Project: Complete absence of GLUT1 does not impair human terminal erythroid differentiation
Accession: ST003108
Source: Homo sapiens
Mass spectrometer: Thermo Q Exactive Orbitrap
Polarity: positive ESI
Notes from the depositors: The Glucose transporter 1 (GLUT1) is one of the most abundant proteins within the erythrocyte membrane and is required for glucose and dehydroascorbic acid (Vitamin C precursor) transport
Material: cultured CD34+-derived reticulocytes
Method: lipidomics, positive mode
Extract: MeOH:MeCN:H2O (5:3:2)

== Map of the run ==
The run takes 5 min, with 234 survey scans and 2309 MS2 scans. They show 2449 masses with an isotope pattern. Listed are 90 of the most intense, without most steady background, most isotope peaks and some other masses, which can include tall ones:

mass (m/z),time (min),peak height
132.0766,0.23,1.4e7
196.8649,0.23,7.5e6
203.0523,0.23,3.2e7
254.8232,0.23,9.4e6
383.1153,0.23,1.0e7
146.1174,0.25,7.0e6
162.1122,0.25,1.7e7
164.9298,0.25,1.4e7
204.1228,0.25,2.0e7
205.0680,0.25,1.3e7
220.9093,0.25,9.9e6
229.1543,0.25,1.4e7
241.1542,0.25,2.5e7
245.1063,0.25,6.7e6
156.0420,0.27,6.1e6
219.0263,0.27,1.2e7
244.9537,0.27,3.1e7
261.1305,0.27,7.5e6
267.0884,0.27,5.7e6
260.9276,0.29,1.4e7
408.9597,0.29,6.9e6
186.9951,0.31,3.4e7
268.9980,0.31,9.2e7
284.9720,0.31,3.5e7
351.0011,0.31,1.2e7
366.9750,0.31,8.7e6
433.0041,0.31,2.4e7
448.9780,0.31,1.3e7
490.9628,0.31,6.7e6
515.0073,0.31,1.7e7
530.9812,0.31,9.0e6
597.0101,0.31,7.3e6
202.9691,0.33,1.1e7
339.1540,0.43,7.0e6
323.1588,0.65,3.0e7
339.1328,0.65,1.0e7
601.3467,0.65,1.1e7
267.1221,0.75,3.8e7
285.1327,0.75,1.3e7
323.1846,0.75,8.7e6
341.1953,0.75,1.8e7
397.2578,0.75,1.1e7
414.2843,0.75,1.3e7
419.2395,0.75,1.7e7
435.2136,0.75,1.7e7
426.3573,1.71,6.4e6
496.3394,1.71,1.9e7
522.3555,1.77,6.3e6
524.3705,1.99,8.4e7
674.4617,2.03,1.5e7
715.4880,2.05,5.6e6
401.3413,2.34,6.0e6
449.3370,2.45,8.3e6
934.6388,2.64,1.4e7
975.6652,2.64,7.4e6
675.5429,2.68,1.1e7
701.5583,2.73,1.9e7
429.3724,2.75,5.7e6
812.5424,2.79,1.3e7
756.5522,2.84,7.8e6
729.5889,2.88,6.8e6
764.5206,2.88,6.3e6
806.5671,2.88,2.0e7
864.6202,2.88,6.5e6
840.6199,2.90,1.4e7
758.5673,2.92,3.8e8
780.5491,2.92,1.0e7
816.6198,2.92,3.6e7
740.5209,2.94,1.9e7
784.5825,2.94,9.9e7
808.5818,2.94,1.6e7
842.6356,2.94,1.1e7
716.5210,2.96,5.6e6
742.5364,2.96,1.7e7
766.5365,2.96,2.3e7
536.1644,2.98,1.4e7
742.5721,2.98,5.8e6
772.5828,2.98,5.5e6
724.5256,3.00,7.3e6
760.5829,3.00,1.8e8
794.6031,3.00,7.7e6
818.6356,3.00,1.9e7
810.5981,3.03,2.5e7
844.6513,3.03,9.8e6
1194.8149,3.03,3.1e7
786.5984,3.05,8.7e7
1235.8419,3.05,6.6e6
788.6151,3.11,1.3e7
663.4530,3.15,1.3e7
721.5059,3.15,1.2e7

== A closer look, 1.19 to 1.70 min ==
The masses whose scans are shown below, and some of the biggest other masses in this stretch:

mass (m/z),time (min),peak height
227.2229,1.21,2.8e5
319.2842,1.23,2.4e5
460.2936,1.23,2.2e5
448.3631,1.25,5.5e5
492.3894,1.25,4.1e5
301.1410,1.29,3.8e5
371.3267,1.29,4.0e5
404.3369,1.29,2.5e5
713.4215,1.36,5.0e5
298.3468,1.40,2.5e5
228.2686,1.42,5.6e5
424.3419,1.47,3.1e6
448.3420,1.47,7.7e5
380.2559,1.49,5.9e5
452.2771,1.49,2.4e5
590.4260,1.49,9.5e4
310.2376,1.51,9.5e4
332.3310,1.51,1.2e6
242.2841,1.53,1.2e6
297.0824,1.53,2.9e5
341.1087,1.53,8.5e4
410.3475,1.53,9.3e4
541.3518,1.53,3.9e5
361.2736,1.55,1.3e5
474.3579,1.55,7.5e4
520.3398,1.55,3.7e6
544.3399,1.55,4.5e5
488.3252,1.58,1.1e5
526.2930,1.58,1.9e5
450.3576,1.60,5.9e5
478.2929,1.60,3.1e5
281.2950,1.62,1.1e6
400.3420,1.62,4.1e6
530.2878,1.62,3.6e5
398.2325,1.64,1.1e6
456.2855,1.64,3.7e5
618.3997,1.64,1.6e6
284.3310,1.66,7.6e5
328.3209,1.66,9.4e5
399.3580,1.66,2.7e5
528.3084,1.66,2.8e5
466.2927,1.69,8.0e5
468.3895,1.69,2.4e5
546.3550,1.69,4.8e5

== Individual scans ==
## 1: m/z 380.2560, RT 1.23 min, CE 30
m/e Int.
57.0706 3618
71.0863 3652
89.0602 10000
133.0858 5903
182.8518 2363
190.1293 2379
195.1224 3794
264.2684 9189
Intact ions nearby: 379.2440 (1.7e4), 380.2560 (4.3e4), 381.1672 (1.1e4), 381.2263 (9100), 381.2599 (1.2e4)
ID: Tentative composition C18H39NO5P+.

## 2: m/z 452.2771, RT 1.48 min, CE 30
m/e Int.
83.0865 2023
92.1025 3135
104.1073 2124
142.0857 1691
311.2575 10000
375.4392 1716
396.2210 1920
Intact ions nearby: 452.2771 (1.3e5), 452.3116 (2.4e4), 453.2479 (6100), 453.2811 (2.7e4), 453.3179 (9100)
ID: [M+H]+ of LPE 16:1, C21H42NO7P (rule-based lipid annotation).
Peak formulas, by exact mass:
  m/z 83.0865 C6H11+
  m/z 142.0857 C7H12NO2+

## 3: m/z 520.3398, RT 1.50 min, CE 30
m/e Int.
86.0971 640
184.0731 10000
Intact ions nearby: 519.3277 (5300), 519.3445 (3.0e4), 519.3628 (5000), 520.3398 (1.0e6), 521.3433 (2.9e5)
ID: Likely the lipid LPC 18:2 (C26H50NO7P, [M+H]+).
Peak formulas, by exact mass:
  m/z 86.0971 C5H12N+
  m/z 184.0731 C5H15NO4P+

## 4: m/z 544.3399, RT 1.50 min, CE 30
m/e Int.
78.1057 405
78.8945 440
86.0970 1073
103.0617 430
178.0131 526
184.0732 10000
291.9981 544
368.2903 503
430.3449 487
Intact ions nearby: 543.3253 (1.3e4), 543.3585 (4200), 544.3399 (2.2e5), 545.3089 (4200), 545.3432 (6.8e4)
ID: Likely the lipid LPC 20:4 (C28H50NO7P, [M+H]+).
Peak formulas, by exact mass:
  m/z 86.0970 C5H12N+
  m/z 184.0732 C5H15NO4P+
  m/z 430.3449 C24H49NO3P+ (C4H2O4 lost)

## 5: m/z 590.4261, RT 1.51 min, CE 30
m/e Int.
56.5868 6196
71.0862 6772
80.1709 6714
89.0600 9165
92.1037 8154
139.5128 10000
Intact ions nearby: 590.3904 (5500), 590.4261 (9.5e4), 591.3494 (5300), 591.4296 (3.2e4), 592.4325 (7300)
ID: Tentative composition C31H60NO9+. Much of the strong signal is not assigned to this ion.

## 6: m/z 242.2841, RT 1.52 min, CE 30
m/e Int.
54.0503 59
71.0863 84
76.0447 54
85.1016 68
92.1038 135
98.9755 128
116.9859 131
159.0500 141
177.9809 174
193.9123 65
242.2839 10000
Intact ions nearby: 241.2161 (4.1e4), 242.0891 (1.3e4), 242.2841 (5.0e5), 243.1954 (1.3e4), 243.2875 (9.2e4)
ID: Ion formula C16H36N+; adduct and structure open.

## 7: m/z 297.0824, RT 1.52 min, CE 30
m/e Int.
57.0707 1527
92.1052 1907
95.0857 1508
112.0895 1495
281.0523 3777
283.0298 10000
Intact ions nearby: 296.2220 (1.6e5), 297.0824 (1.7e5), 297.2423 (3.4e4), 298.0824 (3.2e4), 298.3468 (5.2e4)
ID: Reads as metal adduct ion. This scan alone may not settle the call.

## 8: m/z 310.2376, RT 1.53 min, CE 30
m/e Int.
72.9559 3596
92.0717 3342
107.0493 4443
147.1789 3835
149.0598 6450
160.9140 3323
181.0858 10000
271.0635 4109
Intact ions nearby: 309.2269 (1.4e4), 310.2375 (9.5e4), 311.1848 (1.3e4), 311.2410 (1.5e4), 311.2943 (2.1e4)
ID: Tentative composition C18H32NO3+.
Peak formulas, by exact mass:
  m/z 92.0717 C3H10NO2+
  m/z 107.0493 C7H7O+
  m/z 149.0598 C9H9O2+
  m/z 181.0858 C10H13O3+ (C8H19N lost)

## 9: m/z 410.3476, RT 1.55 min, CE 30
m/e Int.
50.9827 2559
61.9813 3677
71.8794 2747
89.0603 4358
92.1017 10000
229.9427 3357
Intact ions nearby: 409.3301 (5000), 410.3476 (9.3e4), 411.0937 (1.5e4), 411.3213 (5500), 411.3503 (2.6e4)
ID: Ion formula C21H48NO6+; adduct and structure open. This scan alone may not settle the call. Much of the strong signal is not assigned to this ion.

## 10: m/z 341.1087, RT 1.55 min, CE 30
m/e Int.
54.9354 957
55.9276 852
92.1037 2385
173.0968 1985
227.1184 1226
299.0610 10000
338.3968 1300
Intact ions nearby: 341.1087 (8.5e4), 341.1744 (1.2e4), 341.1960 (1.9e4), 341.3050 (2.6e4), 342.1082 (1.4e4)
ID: Reads as siloxane background ion.

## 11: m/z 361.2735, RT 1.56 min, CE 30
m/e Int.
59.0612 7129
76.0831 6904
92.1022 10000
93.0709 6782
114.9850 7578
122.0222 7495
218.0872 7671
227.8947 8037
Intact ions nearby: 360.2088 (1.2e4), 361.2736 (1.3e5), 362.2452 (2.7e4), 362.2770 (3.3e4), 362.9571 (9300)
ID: Tentative composition C23H37O3+. Much of the strong signal is not assigned to this ion.

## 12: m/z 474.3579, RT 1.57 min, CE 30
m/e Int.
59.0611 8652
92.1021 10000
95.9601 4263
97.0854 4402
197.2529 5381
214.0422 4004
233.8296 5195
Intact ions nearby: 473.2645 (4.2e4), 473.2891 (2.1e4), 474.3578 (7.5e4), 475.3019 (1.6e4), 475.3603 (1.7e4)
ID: Ion formula C29H48NO4+; adduct and structure open. This scan alone may not settle the call. Much of the strong signal is not assigned to this ion.

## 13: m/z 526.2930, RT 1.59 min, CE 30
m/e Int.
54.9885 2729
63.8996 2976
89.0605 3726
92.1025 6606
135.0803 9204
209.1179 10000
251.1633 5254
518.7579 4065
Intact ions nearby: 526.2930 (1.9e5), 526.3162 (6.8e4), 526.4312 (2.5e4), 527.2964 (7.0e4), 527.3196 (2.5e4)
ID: Tentative composition C27H45NO7P+. The call may need more than this one scan.
Peak formulas, by exact mass:
  m/z 135.0803 C9H11O+
  m/z 209.1179 C12H17O3+

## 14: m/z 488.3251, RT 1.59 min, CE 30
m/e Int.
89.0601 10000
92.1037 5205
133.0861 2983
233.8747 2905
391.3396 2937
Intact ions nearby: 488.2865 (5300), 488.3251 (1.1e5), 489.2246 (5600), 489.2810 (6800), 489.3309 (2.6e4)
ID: Tentatively CCCCCCCCCCCCCCOCCOCCOCCOCCOS(=O)(=O)O or a related isomer (C22H46O8S, [M+NH4]+). This scan alone may not settle the call.
Peak formulas, by exact mass:
  m/z 89.0601 C4H9O2+
  m/z 133.0861 C6H13O3+

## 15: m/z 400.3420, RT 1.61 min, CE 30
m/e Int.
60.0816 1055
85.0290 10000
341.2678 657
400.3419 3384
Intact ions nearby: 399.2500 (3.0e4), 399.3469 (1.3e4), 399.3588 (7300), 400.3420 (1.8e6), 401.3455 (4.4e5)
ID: Ion formula C23H46NO4+; adduct and structure open.
Peak formulas, by exact mass:
  m/z 60.0816 C3H10N+
  m/z 85.0290 C4H5O2+
  m/z 400.3419 precursor

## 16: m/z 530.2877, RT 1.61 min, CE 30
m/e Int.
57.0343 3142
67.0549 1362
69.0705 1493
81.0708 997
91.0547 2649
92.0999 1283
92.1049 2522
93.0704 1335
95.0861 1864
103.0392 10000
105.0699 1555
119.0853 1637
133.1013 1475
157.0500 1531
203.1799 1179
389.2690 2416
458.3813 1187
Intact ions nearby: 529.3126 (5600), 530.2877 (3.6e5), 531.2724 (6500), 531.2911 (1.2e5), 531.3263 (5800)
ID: Ion formula C26H45NO8P+; adduct and structure open. Class: Glycerophospholipids.
Peak formulas, by exact mass:
  m/z 57.0343 C3H5O+
  m/z 67.0549 C5H7+
  m/z 69.0705 C5H9+
  m/z 81.0708 C6H9+
  m/z 91.0547 C7H7+
  m/z 93.0704 C7H9+
  m/z 95.0861 C7H11+
  m/z 103.0392 C4H7O3+
  m/z 105.0699 C8H9+
  m/z 119.0853 C9H11+
  m/z 133.1013 C10H13+
  m/z 157.0500 C7H9O4+
  m/z 203.1799 C15H23+
  m/z 389.2690 C24H37O4+ (C2H8NO4P lost)

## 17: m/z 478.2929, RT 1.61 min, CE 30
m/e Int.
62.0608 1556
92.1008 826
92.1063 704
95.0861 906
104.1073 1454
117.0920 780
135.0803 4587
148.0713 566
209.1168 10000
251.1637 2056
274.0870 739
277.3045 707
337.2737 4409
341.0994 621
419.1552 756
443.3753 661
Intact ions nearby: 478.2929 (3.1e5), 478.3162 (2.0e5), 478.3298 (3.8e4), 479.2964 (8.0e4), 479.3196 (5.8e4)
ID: Lipid: LPE 18:2 (C23H44NO7P, [M+H]+).
Peak formulas, by exact mass:
  m/z 62.0608 C2H8NO+
  m/z 95.0861 C7H11+
  m/z 117.0920 C6H13O2+
  m/z 135.0803 C9H11O+
  m/z 337.2737 C21H37O3+ (C2H8NO4P lost)

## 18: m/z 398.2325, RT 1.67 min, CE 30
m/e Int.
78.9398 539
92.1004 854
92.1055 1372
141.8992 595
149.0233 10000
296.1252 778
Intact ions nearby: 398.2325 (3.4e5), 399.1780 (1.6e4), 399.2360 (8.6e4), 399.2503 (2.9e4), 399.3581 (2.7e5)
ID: Ion formula C24H32NO4+; adduct and structure open. Class: Benzene and substituted derivatives.
Peak formulas, by exact mass:
  m/z 149.0233 C8H5O3+

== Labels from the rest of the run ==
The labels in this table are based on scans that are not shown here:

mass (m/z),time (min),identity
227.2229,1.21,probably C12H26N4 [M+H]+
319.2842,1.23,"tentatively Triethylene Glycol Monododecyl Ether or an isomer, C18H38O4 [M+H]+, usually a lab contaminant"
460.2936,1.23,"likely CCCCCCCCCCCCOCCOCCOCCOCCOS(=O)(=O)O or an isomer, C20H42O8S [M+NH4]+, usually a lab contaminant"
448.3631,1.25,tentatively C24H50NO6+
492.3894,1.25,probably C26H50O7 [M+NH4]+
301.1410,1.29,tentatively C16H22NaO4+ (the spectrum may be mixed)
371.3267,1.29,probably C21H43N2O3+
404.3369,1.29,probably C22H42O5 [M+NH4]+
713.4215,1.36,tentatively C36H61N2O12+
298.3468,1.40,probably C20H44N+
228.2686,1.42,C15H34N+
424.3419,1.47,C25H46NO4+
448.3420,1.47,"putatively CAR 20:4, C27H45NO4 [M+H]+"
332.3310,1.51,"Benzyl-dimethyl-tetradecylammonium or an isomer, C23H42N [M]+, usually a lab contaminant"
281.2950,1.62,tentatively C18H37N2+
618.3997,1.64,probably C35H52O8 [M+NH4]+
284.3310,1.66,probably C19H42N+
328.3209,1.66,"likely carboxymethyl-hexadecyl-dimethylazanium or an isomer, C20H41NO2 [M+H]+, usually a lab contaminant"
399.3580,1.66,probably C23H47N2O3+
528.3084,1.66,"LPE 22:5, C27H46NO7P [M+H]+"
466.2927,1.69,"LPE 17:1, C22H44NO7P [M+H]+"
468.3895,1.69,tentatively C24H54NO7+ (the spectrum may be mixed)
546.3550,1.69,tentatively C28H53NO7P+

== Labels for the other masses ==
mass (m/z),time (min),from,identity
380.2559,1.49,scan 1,tentatively C18H39NO5P+
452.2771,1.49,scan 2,"LPE 16:1, C21H42NO7P [M+H]+"
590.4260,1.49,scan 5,tentatively C31H60NO9+ (the spectrum may be mixed)
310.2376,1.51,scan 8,tentatively C18H32NO3+
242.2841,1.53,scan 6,probably C16H36N+
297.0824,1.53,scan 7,probably a metal adduct ion
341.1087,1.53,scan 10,probably a siloxane background ion
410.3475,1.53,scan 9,probably C21H48NO6+ (the spectrum may be mixed)
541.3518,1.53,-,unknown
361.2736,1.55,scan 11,tentatively C23H37O3+ (the spectrum may be mixed)
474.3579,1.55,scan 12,probably C29H48NO4+ (the spectrum may be mixed)
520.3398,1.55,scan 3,"likely LPC 18:2, C26H50NO7P [M+H]+"
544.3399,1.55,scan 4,"likely LPC 20:4, C28H50NO7P [M+H]+"
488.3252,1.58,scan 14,"tentatively CCCCCCCCCCCCCCOCCOCCOCCOCCOS(=O)(=O)O or an isomer, C22H46O8S [M+NH4]+, usually a lab contaminant"
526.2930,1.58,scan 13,tentatively C27H45NO7P+
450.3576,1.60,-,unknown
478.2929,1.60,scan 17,"LPE 18:2, C23H44NO7P [M+H]+"
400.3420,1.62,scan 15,C23H46NO4+
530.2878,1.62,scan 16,C26H45NO8P+
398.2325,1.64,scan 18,C24H32NO4+
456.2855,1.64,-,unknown